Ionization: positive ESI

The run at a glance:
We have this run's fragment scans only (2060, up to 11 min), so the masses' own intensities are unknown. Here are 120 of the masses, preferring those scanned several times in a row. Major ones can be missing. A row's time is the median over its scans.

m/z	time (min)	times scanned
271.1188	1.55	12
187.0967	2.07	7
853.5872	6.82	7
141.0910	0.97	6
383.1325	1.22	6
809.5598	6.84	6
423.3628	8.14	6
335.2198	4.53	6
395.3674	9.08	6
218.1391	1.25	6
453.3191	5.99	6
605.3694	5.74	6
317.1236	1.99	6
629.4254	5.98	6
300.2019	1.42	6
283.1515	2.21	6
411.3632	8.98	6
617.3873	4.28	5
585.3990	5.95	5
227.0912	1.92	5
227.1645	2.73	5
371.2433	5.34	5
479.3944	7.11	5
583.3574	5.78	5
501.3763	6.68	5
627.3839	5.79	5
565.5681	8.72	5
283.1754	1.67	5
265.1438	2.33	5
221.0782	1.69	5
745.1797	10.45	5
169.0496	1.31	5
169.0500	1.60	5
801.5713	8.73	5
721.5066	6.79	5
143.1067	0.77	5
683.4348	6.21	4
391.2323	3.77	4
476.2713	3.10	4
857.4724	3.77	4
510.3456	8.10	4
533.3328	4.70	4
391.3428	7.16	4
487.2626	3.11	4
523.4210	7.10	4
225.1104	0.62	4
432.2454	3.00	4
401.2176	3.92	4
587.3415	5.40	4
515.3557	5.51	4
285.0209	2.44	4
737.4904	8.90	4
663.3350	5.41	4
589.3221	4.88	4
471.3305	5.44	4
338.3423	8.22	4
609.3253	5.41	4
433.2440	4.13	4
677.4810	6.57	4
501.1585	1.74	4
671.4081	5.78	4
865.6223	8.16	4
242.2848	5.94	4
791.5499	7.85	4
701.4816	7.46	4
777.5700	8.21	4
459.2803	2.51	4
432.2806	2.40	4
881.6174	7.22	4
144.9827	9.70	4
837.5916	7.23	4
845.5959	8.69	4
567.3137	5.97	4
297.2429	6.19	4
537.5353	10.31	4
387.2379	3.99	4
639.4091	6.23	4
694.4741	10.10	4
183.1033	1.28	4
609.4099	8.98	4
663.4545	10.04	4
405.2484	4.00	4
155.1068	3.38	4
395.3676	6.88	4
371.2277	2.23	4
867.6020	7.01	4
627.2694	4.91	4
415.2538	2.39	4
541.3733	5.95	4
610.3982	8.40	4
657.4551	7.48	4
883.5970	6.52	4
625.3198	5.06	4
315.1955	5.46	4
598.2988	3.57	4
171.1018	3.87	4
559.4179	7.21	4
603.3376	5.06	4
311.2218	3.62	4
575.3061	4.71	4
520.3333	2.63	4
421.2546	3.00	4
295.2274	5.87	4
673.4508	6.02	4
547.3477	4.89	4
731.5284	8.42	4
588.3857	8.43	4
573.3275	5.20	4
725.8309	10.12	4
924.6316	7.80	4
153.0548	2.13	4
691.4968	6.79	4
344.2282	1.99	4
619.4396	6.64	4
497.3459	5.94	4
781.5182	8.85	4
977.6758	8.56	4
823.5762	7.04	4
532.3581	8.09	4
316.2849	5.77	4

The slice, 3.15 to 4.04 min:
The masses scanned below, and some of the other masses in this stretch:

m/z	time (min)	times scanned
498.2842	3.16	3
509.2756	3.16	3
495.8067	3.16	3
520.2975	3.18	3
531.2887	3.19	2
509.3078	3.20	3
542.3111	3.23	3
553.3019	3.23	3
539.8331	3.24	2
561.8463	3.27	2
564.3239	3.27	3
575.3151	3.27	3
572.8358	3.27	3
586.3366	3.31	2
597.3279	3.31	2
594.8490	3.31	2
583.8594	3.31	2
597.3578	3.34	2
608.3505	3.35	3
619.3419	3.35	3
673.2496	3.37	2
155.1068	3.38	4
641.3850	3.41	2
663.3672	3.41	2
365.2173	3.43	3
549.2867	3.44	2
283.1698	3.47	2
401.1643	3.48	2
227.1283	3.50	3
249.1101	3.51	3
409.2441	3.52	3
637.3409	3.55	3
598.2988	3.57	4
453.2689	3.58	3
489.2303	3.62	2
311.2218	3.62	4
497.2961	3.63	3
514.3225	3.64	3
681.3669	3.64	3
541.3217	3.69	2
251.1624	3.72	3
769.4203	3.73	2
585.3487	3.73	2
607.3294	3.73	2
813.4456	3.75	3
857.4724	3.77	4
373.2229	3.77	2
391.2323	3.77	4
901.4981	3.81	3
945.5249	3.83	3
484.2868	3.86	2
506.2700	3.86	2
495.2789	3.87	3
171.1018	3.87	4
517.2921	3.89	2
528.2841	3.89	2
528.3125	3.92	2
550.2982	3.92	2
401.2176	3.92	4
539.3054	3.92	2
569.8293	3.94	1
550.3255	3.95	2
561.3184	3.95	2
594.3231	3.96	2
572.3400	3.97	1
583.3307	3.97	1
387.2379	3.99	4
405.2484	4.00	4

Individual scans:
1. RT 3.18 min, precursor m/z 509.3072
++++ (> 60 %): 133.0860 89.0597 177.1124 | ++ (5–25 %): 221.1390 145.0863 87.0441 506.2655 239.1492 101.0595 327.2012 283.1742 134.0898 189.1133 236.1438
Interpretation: Fragments with one fitting formula: 145.0863 C7H13O3+, 133.0860 C6H13O3+, 101.0595 C5H9O2+, 89.0597 C4H9O2+, 87.0441 C4H7O2+. Formula candidates: C23H45N2O10+, score 0.19.

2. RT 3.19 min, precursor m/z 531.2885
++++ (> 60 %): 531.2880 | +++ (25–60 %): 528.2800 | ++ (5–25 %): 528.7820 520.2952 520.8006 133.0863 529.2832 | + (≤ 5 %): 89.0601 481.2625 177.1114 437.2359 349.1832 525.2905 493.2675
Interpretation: Fragments with one fitting formula: 133.0863 C6H13O3+, 89.0601 C4H9O2+.

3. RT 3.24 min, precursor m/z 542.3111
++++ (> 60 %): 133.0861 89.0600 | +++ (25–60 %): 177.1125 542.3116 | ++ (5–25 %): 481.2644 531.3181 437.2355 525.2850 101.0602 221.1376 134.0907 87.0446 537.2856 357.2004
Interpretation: Neutral losses: NH3 to 525.2850. Fragments with one fitting formula: 133.0861 C6H13O3+, 101.0602 C5H9O2+, 89.0600 C4H9O2+, 87.0446 C4H7O2+.

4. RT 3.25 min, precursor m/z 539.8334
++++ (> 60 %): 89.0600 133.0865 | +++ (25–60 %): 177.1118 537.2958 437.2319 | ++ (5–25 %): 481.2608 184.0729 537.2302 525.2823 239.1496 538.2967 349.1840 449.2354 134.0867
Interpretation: Fragments with one fitting formula: 133.0865 C6H13O3+, 89.0600 C4H9O2+.

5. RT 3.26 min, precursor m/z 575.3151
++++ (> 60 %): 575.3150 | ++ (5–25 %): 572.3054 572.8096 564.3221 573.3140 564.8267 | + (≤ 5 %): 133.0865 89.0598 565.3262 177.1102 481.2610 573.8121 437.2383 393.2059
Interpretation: Fragments with one fitting formula: 133.0865 C6H13O3+, 89.0598 C4H9O2+.

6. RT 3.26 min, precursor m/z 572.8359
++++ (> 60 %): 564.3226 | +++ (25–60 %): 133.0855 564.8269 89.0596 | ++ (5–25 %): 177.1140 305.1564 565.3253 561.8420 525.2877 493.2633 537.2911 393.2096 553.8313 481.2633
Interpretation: Fragments with one fitting formula: 89.0596 C4H9O2+.

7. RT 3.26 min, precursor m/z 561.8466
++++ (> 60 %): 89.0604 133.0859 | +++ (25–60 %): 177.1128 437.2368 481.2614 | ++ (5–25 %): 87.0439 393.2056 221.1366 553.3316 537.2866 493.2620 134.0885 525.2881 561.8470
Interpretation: Fragments with one fitting formula: 133.0859 C6H13O3+, 89.0604 C4H9O2+, 87.0439 C4H7O2+.

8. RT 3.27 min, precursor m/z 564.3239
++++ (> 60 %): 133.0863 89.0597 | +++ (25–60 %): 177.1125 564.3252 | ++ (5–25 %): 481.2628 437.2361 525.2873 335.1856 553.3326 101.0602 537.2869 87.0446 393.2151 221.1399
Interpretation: Fragments with one fitting formula: 133.0863 C6H13O3+, 101.0602 C5H9O2+, 89.0597 C4H9O2+, 87.0446 C4H7O2+.

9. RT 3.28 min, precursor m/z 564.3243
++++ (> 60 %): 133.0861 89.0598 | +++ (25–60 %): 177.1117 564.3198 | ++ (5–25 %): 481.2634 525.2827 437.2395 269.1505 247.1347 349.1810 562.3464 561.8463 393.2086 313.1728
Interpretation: Fragments with one fitting formula: 133.0861 C6H13O3+, 89.0598 C4H9O2+.

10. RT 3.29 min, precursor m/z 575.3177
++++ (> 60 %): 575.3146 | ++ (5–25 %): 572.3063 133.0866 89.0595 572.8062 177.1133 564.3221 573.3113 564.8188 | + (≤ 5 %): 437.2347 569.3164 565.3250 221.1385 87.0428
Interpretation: Fragments with one fitting formula: 133.0866 C6H13O3+, 89.0595 C4H9O2+.

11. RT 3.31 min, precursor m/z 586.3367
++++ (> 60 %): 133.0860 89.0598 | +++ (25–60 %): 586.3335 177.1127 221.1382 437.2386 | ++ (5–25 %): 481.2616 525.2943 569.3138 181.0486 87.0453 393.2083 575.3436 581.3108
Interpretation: Fragments with one fitting formula: 133.0860 C6H13O3+, 89.0598 C4H9O2+.

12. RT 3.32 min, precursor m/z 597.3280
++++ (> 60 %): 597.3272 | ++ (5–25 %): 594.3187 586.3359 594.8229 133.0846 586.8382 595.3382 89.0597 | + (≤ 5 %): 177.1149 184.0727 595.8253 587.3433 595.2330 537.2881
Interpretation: Fragments with one fitting formula: 89.0597 C4H9O2+.

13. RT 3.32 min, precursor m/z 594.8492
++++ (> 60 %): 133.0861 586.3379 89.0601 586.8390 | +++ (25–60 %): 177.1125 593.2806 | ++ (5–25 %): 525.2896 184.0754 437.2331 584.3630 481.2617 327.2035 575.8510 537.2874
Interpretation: Fragments with one fitting formula: 133.0861 C6H13O3+, 89.0601 C4H9O2+.

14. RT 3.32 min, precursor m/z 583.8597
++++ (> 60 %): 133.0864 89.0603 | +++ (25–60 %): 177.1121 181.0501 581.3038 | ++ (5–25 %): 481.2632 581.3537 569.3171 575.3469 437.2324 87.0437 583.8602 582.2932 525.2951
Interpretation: Fragments with one fitting formula: 133.0864 C6H13O3+, 89.0603 C4H9O2+, 87.0437 C4H7O2+.

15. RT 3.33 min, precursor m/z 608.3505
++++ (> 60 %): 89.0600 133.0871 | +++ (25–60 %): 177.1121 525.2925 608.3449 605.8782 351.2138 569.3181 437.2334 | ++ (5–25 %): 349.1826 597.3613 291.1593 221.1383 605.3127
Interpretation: Fragments with one fitting formula: 89.0600 C4H9O2+.

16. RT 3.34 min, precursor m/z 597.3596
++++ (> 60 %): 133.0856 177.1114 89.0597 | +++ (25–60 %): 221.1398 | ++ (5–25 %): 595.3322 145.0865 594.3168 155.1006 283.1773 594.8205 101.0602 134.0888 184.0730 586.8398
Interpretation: Fragments with one fitting formula: 145.0865 C7H13O3+, 101.0602 C5H9O2+, 89.0597 C4H9O2+.

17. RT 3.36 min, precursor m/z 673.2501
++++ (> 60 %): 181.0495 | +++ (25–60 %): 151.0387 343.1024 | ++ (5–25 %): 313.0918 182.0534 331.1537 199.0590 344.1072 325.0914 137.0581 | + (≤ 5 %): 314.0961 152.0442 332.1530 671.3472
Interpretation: Best ion formula, uncertain: C34H41O14+. Estimated probability 0.88. Likely class: Tannins.
Annotated peaks: m/z 343.1024 C15H19O9+; m/z 331.1537 C19H23O5+; m/z 325.0914 C15H17O8+; m/z 313.0918 C14H17O8+; m/z 181.0495 C9H9O4+; m/z 151.0387 C8H7O3+

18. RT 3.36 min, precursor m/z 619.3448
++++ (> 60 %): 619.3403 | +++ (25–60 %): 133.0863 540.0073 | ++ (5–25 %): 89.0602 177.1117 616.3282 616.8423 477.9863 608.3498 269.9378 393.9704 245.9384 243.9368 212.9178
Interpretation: Fragments with one fitting formula: 133.0863 C6H13O3+, 89.0602 C4H9O2+.

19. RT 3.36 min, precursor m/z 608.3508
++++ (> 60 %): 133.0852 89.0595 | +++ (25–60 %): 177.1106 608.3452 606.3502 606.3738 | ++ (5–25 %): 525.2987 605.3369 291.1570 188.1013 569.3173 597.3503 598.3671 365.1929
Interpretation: Fragments with one fitting formula: 89.0595 C4H9O2+.

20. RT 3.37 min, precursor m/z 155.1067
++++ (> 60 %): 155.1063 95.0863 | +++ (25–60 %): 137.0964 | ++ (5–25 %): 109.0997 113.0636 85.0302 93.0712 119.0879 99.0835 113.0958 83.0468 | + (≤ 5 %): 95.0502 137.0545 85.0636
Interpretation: C9H15O2+; most likely C9H14O2 as [M+H]+. No structure assigned. Estimated probability 0.92. Likely class: Lactones. This scan alone may not settle the call.
Chance of each structure for C9H14O2 [M+H]+: Octahydrocoumarin, trans-(-)-, O=C1CCC2CCCCC2O1, p=30%; 5-pent-1-enyloxolan-2-one, CCCC=CC1CCC(=O)O1, p=16%; 5-(3-methylbut-1-enyl)oxolan-2-one, CC(C)C=CC1CCC(=O)O1, p=4%; 5-(2,2-dimethylcyclopropyl)oxolan-2-one, CC1(C)CC1C1CCC(=O)O1, p=3%; other, p=47%
Annotated peaks: m/z 155.1063 C9H15O2+ precursor; m/z 137.0964 C9H13O+ loss of H2O; m/z 113.0958 C7H13O+ loss of C2H2O; m/z 95.0863 C7H11+ loss of C2H4O2

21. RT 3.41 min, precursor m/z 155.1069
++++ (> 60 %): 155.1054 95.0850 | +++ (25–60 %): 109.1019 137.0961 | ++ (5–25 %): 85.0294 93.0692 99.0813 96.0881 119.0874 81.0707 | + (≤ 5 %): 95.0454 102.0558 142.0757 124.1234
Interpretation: C9H15O2+; most likely C9H14O2 as [M+H]+. No structure assigned. This scan alone may not settle the call. Estimated probability 0.93.
Annotated peaks: m/z 155.1054 C9H15O2+ precursor; m/z 137.0961 C9H13O+ loss of H2O; m/z 109.1019 C8H13+ loss of CH2O2; m/z 99.0813 C6H11O+ loss of C3H4O; m/z 95.0850 C7H11+ loss of C2H4O2; m/z 93.0692 C7H9+ loss of C2H6O2; m/z 81.0707 C6H9+ loss of C3H6O2

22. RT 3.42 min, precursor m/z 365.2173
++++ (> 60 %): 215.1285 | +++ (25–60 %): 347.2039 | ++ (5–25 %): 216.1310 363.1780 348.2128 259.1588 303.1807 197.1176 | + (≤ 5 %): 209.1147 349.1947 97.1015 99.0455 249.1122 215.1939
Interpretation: Best ion formula, uncertain: C17H33O8+. Another ion of the same compound would help confirm this. Estimated probability 0.53.
Annotated peaks: m/z 303.1807 C15H27O6+ loss of C2H6O2; m/z 215.1285 C11H19O4+; m/z 197.1176 C11H17O3+

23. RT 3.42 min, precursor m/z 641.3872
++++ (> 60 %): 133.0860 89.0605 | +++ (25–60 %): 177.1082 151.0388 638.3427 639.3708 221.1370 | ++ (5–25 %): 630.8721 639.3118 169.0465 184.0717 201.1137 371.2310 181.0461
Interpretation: Best ion formula, uncertain: C34H57O11+. This scan alone may not settle the call.

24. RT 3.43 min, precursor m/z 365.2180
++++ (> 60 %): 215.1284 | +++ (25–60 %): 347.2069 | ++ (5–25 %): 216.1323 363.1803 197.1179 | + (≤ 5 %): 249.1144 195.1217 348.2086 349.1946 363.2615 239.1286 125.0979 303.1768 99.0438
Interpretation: Neutral losses: H2O to 347.2069. Formula candidates: C17H33O8+, score 0.67; C18H29N4O4+, score 0.26. The first would be C17H32O8 as [M+H]+. Under C17H33O8+: fragment formulas: 347.2069 C17H31O7+, 215.1284 C11H19O4+, 197.1179 C11H17O3+.

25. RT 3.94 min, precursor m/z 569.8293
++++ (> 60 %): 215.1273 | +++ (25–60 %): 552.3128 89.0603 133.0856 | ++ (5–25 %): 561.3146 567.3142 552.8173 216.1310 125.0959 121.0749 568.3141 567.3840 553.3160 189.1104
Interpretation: Fragments with one fitting formula: 89.0603 C4H9O2+.

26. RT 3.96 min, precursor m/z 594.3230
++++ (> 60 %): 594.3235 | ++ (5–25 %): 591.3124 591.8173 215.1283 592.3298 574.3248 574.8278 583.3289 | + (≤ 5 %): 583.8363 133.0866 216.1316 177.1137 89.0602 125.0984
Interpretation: Best ion formula, uncertain: C24H49N3NaO12+. Another ion of the same compound would help confirm this.

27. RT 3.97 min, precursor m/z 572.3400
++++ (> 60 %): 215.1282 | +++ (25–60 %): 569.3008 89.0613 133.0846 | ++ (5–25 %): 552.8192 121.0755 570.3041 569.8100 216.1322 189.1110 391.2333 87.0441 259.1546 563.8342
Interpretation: Tentatively [N-]=[N+]=NCCOCCOCCOCCOCCOCCOCCOCCOCCOCCOCCOCCO (C24H49N3O12, [M+H]+). This scan alone may not settle the call. Estimated probability 0.68.
Chance of each structure for C24H49N3O12 [M+H]+: [N-]=[N+]=NCCOCCOCCOCCOCCOCCOCCOCCOCCOCCOCCOCCO, p=68%; other, p=32%
Annotated peaks: m/z 391.2333 C19H35O8+; m/z 259.1546 C13H23O5+; m/z 215.1282 C11H19O4+; m/z 121.0755 C7H9N2+; m/z 87.0441 C4H7O2+

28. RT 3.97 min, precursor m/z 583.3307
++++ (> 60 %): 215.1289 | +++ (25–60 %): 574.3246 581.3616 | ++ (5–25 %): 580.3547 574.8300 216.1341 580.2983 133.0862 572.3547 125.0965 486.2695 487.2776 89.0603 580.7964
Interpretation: Fragments with one fitting formula: 133.0862 C6H13O3+, 125.0965 C8H13O+, 89.0603 C4H9O2+.

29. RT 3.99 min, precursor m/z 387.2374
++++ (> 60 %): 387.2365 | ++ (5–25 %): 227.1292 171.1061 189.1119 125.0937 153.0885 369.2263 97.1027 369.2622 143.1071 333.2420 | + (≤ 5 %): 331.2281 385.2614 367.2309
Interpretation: Best ion formula, uncertain: C20H35O7+.

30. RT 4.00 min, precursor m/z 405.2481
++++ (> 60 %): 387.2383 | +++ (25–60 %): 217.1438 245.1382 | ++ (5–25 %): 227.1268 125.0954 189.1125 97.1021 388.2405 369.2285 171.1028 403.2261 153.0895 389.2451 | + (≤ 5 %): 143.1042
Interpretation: Best ion formula, uncertain: C20H37O8+.
Annotated peaks: m/z 387.2383 C20H35O7+ loss of H2O; m/z 369.2285 C20H33O6+ loss of 2 H2O; m/z 245.1382 C12H21O5+; m/z 227.1268 C12H19O4+; m/z 217.1438 C11H21O4+; m/z 189.1125 C9H17O4+; m/z 125.0954 C8H13O+; m/z 97.1021 C7H13+

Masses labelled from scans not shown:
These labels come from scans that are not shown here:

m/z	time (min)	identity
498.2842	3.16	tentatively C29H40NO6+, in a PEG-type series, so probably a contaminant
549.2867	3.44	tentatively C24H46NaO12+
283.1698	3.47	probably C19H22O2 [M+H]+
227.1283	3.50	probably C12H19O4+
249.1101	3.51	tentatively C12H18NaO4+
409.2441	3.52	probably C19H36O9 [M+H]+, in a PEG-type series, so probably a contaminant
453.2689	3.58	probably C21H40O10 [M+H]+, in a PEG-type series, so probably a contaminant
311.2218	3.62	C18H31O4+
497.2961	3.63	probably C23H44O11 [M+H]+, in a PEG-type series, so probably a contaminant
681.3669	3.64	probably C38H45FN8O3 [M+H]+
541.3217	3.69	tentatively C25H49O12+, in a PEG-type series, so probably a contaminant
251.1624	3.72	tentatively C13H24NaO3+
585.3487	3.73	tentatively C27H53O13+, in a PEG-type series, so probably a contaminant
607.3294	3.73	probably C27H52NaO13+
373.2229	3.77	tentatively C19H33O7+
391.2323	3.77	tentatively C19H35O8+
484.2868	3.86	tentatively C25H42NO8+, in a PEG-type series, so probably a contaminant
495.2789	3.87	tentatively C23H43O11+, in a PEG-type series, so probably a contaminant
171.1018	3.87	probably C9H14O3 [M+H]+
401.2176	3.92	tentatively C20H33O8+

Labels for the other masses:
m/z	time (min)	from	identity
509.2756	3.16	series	likely an ethoxylated polymer, one of a series with steps of C2H4O
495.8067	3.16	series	likely an ethoxylated polymer, one of a series with steps of C2H4O
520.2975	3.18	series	likely an ethoxylated polymer, one of a series with steps of C2H4O
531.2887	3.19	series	likely an ethoxylated polymer, one of a series with steps of C2H4O
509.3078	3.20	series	likely an ethoxylated polymer, one of a series with steps of C2H4O
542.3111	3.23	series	likely an ethoxylated polymer, one of a series with steps of C2H4O
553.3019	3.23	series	likely an ethoxylated polymer, one of a series with steps of C2H4O
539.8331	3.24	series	likely an ethoxylated polymer, one of a series with steps of C2H4O
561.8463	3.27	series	likely an ethoxylated polymer, one of a series with steps of C2H4O
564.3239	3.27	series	likely an ethoxylated polymer, one of a series with steps of C2H4O
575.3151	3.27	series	likely an ethoxylated polymer, one of a series with steps of C2H4O
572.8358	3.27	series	likely an ethoxylated polymer, one of a series with steps of C2H4O
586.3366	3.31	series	likely an ethoxylated polymer, one of a series with steps of C2H4O
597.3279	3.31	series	likely an ethoxylated polymer, one of a series with steps of C2H4O
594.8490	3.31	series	likely an ethoxylated polymer, one of a series with steps of C2H4O
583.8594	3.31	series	likely an ethoxylated polymer, one of a series with steps of C2H4O
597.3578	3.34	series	likely an ethoxylated polymer, one of a series with steps of C2H4O
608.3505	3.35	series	likely an ethoxylated polymer, one of a series with steps of C2H4O
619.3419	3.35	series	likely an ethoxylated polymer, one of a series with steps of C2H4O
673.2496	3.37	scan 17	tentatively C34H41O14+
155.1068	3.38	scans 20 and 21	probably C9H14O2 [M+H]+
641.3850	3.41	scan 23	tentatively C34H57O11+, in a PEG-type series, so probably a contaminant
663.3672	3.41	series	likely an ethoxylated polymer, one of a series with steps of C2H4O
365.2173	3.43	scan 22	tentatively C17H33O8+, in a PEG-type series, so probably a contaminant
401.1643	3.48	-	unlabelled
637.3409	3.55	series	likely an ethoxylated polymer, one of a series with steps of C2H4O
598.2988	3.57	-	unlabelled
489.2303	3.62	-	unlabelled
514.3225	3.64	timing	probably [M+NH4]+ of the molecule that gives 497.2961 (C23H44O11), in a PEG-type series, so probably a contaminant
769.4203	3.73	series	likely an ethoxylated polymer, one of a series with steps of C2H4O
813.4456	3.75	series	likely an ethoxylated polymer, one of a series with steps of C2H4O
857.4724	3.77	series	likely an ethoxylated polymer, one of a series with steps of C2H4O
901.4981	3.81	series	likely an ethoxylated polymer, one of a series with steps of C2H4O
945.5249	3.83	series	likely an ethoxylated polymer, one of a series with steps of C2H4O
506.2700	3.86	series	likely an ethoxylated polymer, one of a series with steps of C2H4O
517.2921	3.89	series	likely an ethoxylated polymer, one of a series with steps of C2H4O
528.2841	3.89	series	likely an ethoxylated polymer, one of a series with steps of C2H4O
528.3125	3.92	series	likely an ethoxylated polymer, one of a series with steps of C2H4O
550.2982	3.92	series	likely an ethoxylated polymer, one of a series with steps of C2H4O
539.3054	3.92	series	likely an ethoxylated polymer, one of a series with steps of C2H4O
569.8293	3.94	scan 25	unlabelled
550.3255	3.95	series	likely an ethoxylated polymer, one of a series with steps of C2H4O
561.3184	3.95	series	likely an ethoxylated polymer, one of a series with steps of C2H4O
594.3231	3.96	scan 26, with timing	probably [M+Na]+ of the molecule that gives 572.3400 (C24H49N3O12), usually a lab contaminant
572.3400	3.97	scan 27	tentatively [N-]=[N+]=NCCOCCOCCOCCOCCOCCOCCOCCOCCOCCOCCOCCO, C24H49N3O12 [M+H]+, usually a lab contaminant
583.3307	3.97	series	likely an ethoxylated polymer, one of a series with steps of C2H4O
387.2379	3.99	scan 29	tentatively C20H35O7+
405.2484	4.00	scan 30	tentatively C20H37O8+

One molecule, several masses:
- At 3.63 min, 2 masses probably come from one molecule, C23H44O11, in a PEG-type series, so probably a contaminant: 497.2961 [M+H]+ and 514.3225 [M+NH4]+.
- At 3.97 min, 2 masses probably come from one molecule, tentatively [N-]=[N+]=NCCOCCOCCOCCOCCOCCOCCOCCOCCOCCOCCOCCO (C24H49N3O12), usually a lab contaminant: 572.3400 [M+H]+ and 594.3231 [M+Na]+.